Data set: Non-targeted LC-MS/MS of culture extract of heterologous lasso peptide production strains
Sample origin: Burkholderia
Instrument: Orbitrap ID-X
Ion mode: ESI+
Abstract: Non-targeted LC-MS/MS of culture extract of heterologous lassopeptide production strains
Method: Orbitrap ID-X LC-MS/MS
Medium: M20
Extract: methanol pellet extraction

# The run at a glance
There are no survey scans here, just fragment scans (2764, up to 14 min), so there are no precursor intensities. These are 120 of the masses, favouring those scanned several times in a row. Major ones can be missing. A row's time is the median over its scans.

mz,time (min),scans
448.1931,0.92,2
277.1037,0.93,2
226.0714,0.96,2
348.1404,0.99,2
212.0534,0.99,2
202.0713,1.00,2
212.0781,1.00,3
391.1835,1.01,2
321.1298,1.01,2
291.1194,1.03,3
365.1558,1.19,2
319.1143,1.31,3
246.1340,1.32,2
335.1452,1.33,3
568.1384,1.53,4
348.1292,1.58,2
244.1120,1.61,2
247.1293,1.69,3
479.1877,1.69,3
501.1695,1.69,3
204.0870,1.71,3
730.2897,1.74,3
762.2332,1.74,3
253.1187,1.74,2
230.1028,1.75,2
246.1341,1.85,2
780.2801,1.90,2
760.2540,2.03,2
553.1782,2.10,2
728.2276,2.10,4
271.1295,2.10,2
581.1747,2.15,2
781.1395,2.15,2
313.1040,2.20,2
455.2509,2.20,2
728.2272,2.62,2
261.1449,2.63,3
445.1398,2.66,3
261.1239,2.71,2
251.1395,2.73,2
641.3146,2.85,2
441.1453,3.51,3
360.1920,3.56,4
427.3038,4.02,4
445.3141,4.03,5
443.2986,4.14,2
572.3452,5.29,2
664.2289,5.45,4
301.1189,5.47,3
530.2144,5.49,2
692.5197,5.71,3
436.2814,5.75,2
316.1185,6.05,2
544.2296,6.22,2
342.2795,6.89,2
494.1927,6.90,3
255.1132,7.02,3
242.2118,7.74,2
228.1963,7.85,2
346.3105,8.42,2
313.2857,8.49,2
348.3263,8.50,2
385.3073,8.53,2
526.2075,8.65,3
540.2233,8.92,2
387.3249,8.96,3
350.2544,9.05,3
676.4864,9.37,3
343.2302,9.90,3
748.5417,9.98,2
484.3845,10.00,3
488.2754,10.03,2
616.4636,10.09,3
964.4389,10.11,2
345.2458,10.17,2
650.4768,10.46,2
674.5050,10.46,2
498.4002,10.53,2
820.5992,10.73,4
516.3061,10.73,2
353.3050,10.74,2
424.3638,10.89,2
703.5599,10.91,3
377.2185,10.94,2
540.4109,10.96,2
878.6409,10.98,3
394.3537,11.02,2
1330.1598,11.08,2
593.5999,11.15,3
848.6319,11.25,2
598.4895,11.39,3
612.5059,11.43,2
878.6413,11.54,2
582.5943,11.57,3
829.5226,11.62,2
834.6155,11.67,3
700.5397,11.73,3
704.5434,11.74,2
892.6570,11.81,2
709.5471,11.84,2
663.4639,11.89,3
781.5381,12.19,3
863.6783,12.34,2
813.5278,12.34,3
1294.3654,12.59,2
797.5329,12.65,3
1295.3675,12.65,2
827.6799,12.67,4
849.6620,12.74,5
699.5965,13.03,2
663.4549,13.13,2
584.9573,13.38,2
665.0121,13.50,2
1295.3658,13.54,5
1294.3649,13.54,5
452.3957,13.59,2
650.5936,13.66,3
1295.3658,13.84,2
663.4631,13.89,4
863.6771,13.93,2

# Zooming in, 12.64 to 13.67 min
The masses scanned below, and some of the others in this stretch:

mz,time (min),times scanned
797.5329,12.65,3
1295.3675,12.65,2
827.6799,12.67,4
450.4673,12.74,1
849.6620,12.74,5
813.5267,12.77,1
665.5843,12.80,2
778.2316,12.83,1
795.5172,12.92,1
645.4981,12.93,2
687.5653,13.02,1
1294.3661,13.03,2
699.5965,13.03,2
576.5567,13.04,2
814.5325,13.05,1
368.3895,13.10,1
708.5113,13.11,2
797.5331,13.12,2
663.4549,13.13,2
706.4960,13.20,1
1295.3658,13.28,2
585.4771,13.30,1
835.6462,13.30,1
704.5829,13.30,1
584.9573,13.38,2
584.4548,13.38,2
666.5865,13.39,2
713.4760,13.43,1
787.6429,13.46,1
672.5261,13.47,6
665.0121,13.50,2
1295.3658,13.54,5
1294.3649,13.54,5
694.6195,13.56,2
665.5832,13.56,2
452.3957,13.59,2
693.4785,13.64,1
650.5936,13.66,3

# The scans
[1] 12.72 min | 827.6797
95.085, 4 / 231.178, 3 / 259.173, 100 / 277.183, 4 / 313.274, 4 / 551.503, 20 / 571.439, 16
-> Ion formula probably C49H95O7S+. (p = 0.73). Likely class: Glycerolipids. This ion alone may not settle the call.
Annotated peaks: 259.173: C14H27O2S+; 551.503: C35H67O4+; 571.439: C33H63O5S+

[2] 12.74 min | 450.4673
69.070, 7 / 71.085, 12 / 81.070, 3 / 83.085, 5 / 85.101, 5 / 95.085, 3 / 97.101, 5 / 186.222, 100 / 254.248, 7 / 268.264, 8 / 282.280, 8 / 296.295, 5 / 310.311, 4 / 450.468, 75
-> [M+H]+ of C30H59NO; a weak lead is N-dodecyloctadec-9-enamide, CCCCCCCCC=CCCCCCCCC(=O)NCCCCCCCCCCCC or something close to it. (p = 0.60). Likely class: Fatty Acyls.
Annotated peaks: 69.070: C5H9+; 71.085: C5H11+; 83.085: C6H11+; 85.101: C6H13+; 97.101: C7H13+; 186.222: C12H28N+; 254.248: C16H32NO+ (loss of C14H28); 268.264: C17H34NO+ (loss of C13H26); 282.280: C18H36NO+ (loss of C12H24); 296.295: C19H38NO+ (loss of C11H22); 450.468: precursor

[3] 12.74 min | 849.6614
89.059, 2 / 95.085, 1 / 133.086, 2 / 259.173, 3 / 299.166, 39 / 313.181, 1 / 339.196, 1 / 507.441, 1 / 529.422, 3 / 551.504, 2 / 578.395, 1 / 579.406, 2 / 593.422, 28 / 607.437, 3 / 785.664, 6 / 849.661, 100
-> Likely formula C49H94O7S ([M+Na]+, ion C49H94NaO7S+). (p = 0.75). Likely class: Glycerolipids.
Candidates for C49H94O7S [M+Na]+, with the chance of each: CCCCCCCCCCCCCCCC(=O)OCC(COC(=O)CCCCCCCCCCCCS(C)=O)OC(=O)CCCCCCCCCCCCCCC (in silico) 16%; not listed 84%
Annotated peaks: 259.173: C14H27O2S+; 299.166: C14H28NaO3S+; 529.422: C32H58NaO4+; 551.504: C35H67O4+; 579.406: C32H60NaO5S+; 593.422: C33H62NaO5S+; 607.437: C34H64NaO5S+; 785.664: C48H90NaO6+ (loss of CH4OS); 849.661: precursor

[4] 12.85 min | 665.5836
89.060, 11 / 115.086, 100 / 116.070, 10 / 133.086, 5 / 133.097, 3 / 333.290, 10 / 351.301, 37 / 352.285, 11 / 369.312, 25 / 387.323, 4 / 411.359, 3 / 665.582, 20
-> Likely formula C40H76N2O5 ([M+H]+, ion C40H77N2O5+). (p = 0.94). Likely class: Carboxylic acids and derivatives.
Candidates for C40H76N2O5 [M+H]+, with the chance of each: CCCCCCCCCCCCCC(CC(=O)NC(CCCN)C(=O)O)OC(=O)CCCCCCCCCC1CC1CCCCCC 28%; CCCCCCCCCC=CCCCCCCCC(=O)OC(CCCCCCCC)CCCCCCC(=O)NC(CCCN)C(=O)O 15%; not listed 57%
Annotated peaks: 115.086: C5H11N2O+; 116.070: C5H10NO2+; 333.290: C21H37N2O+; 351.301: C21H39N2O2+; 352.285: C21H38NO3+; 369.312: C21H41N2O3+; 665.582: precursor

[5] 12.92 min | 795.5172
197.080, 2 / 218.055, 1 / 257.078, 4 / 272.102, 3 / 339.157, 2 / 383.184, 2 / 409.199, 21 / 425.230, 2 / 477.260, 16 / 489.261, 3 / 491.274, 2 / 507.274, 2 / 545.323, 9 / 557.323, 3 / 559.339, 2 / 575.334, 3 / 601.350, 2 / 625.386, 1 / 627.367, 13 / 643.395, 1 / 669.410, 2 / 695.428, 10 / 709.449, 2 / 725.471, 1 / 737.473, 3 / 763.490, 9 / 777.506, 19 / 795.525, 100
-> Mass differences fit H2O to 777.506, CH4O to 763.490.

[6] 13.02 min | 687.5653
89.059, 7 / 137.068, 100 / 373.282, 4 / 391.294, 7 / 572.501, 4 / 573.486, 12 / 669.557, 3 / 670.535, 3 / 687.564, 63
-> Likely formula C40H76N2O5 ([M+Na]+, ion C40H76N2NaO5+). (p = 0.99). Likely class: Carboxylic acids and derivatives.
Annotated peaks: 137.068: C5H10N2NaO+; 373.282: C21H38N2NaO2+; 687.564: precursor

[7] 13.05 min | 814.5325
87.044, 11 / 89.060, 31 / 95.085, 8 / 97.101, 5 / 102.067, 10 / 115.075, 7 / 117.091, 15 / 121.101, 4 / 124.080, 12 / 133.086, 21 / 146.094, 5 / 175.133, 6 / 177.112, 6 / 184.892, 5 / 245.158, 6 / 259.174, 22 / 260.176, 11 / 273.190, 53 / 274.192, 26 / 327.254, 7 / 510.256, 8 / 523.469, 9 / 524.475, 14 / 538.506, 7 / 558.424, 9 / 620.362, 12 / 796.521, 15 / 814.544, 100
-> Ion formula probably C43H76NO13+. (p = 0.63).
Annotated peaks: 87.044: C4H7O2+; 89.060: C4H9O2+; 95.085: C7H11+; 97.101: C7H13+; 115.075: C6H11O2+; 117.091: C6H13O2+; 121.101: C9H13+; 133.086: C6H13O3+; 175.133: C9H19O3+; 177.112: C8H17O4+; 260.176: C17H24O2+•; 327.254: C19H35O4+; 510.256: C22H40NO12+; 620.362: C30H54NO12+ (loss of C13H22O); 796.521: C43H74NO12+ (loss of H2O)

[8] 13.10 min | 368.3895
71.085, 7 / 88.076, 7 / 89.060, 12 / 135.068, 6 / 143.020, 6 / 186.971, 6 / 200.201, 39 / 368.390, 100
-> [M+H]+ of C24H49NO; probably N-dodecyldodecanamide, CCCCCCCCCCCCNC(=O)CCCCCCCCCCC or a near isomer. (p = 0.72).
Annotated peaks: 71.085: C5H11+; 88.076: C4H10NO+; 200.201: C12H26NO+ (loss of C12H24); 368.390: precursor

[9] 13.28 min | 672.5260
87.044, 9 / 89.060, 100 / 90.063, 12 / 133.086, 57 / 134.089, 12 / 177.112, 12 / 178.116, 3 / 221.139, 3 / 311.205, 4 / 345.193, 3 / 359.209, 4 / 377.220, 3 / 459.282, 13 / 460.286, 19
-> Likely formula C34H70O11 ([M+NH4]+, ion C34H74NO11+). (p = 0.90). Likely class: Organooxygen compounds.
Candidates for C34H70O11 [M+NH4]+, with the chance of each: CCCCCCCCCCCCCCOCCOCCOCCOCCOCCOCCOCCOCCOCCOCCO 28%; CCCCCCCCCCCCC(C)OCCOCCOCCOCCOCCOCCOCCOCCOCCOCCO (in silico) 5%; not listed 67%
Annotated peaks: 87.044: C4H7O2+; 89.060: C4H9O2+; 133.086: C6H13O3+; 177.112: C8H17O4+

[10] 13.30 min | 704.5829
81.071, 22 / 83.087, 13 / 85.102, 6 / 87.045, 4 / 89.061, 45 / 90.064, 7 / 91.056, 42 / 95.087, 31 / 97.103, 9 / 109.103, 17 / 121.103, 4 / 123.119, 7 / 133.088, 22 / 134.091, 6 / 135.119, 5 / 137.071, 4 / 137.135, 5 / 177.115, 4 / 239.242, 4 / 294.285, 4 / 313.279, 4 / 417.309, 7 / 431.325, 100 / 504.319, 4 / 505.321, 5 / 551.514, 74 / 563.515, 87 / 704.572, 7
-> Ion formula probably C43H78NO6+.

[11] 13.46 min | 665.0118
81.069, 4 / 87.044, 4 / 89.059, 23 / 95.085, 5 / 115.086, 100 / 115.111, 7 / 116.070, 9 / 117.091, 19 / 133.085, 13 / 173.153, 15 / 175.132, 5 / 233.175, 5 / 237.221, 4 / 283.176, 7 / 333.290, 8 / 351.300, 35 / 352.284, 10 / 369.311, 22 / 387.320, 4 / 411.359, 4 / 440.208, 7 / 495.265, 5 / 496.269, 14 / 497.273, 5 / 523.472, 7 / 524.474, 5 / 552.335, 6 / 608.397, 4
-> By mass alone: 116.070 C5H10NO2+, 115.086 C5H11N2O+, 89.059 C4H9O2+.

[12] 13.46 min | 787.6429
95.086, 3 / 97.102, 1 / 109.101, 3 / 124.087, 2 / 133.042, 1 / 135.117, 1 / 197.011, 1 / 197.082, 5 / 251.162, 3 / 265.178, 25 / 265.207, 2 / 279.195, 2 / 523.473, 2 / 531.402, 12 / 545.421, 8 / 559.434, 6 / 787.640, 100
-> By mass alone: 124.087 C6H10N3+, 109.101 C8H13+, 95.086 C7H11+.

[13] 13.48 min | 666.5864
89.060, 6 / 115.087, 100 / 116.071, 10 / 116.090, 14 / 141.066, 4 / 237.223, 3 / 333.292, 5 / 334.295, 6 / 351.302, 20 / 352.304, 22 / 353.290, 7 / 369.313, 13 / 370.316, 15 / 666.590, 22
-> Likely formula C40H76N2O5 ([M+H]+, ion C40H77N2O5+). (p = 0.83) Likely class: Carboxylic acids and derivatives. The selected precursor is its M+1 isotope peak.

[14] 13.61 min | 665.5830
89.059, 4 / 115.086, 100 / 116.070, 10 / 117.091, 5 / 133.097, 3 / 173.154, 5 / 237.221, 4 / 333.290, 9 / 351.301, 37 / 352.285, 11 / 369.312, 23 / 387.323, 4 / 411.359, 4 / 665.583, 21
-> Likely formula C40H76N2O5 ([M+H]+, ion C40H77N2O5+). (p = 0.94). Likely class: Carboxylic acids and derivatives.
Candidates for C40H76N2O5 [M+H]+, with the chance of each: CCCCCCCCCCCCCC(CC(=O)NC(CCCN)C(=O)O)OC(=O)CCCCCCCCCC1CC1CCCCCC 28%; CCCCCCCCCC=CCCCCCCCC(=O)OC(CCCCCCCC)CCCCCCC(=O)NC(CCCN)C(=O)O 15%; not listed 57%
Annotated peaks: 115.086: C5H11N2O+; 116.070: C5H10NO2+; 173.154: C10H21O2+; 333.290: C21H37N2O+; 351.301: C21H39N2O2+; 352.285: C21H38NO3+; 369.312: C21H41N2O3+; 665.583: precursor

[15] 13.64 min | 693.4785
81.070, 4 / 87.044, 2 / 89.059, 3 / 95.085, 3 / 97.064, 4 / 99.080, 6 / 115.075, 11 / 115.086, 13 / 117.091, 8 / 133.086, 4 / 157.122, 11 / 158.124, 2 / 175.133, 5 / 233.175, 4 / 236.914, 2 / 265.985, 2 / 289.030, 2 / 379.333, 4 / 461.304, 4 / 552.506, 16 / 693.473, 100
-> Likely formula C34H70O12 ([M+Na]+, ion C34H70NaO12+). (p = 0.82). Likely class: Organooxygen compounds. This ion alone may not settle the call.
Annotated peaks: 81.070: C6H9+; 87.044: C4H7O2+; 89.059: C4H9O2+; 95.085: C7H11+; 97.064: C6H9O+; 99.080: C6H11O+; 115.075: C6H11O2+; 117.091: C6H13O2+; 133.086: C6H13O3+; 157.122: C9H17O2+; 175.133: C9H19O3+; 233.175: C12H25O4+; 693.473: precursor

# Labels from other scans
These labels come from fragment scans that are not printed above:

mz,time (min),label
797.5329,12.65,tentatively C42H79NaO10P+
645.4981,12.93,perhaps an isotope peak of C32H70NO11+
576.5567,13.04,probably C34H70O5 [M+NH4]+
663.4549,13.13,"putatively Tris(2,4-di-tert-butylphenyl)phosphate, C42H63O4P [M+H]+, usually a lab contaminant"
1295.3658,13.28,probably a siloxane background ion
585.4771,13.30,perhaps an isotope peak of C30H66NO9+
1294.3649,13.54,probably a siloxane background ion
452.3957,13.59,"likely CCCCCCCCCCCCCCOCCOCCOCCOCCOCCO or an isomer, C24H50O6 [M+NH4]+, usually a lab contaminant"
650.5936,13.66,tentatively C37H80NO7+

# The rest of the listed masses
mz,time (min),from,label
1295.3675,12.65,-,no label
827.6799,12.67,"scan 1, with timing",probably [M+H]+ of the molecule that gives 849.6620 (C49H94O7S)
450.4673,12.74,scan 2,"tentatively N-dodecyloctadec-9-enamide or an isomer, C30H59NO [M+H]+"
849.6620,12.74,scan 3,probably C49H94O7S [M+Na]+
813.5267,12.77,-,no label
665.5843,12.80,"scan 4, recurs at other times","probably C40H76N2O5 [M+H]+ (perhaps background, or a peak's tail)"
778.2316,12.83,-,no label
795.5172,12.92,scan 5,no label
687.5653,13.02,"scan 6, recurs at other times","probably C40H76N2O5 [M+Na]+ (perhaps background, or a peak's tail)"
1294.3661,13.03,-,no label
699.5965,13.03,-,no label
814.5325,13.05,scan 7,tentatively C43H76NO13+
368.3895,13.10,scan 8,"likely N-dodecyldodecanamide or an isomer, C24H49NO [M+H]+, usually a lab contaminant"
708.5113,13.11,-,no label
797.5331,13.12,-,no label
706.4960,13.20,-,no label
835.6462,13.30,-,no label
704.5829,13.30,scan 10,tentatively C43H78NO6+
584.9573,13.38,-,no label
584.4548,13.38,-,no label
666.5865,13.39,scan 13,perhaps an isotope peak of C40H77N2O5+
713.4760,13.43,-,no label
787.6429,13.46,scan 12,no label
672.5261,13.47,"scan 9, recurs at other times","probably C34H70O11 [M+NH4]+ (perhaps background, or a peak's tail)"
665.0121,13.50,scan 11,no label
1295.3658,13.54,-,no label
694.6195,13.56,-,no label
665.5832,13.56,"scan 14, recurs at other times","probably C40H76N2O5 [M+H]+ (perhaps background, or a peak's tail)"
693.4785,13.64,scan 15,probably C34H70O12 [M+Na]+

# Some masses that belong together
- At 12.74 min, 2 masses probably come from one molecule, C49H94O7S: 849.6620 [M+Na]+ and 827.6799 [M+H]+.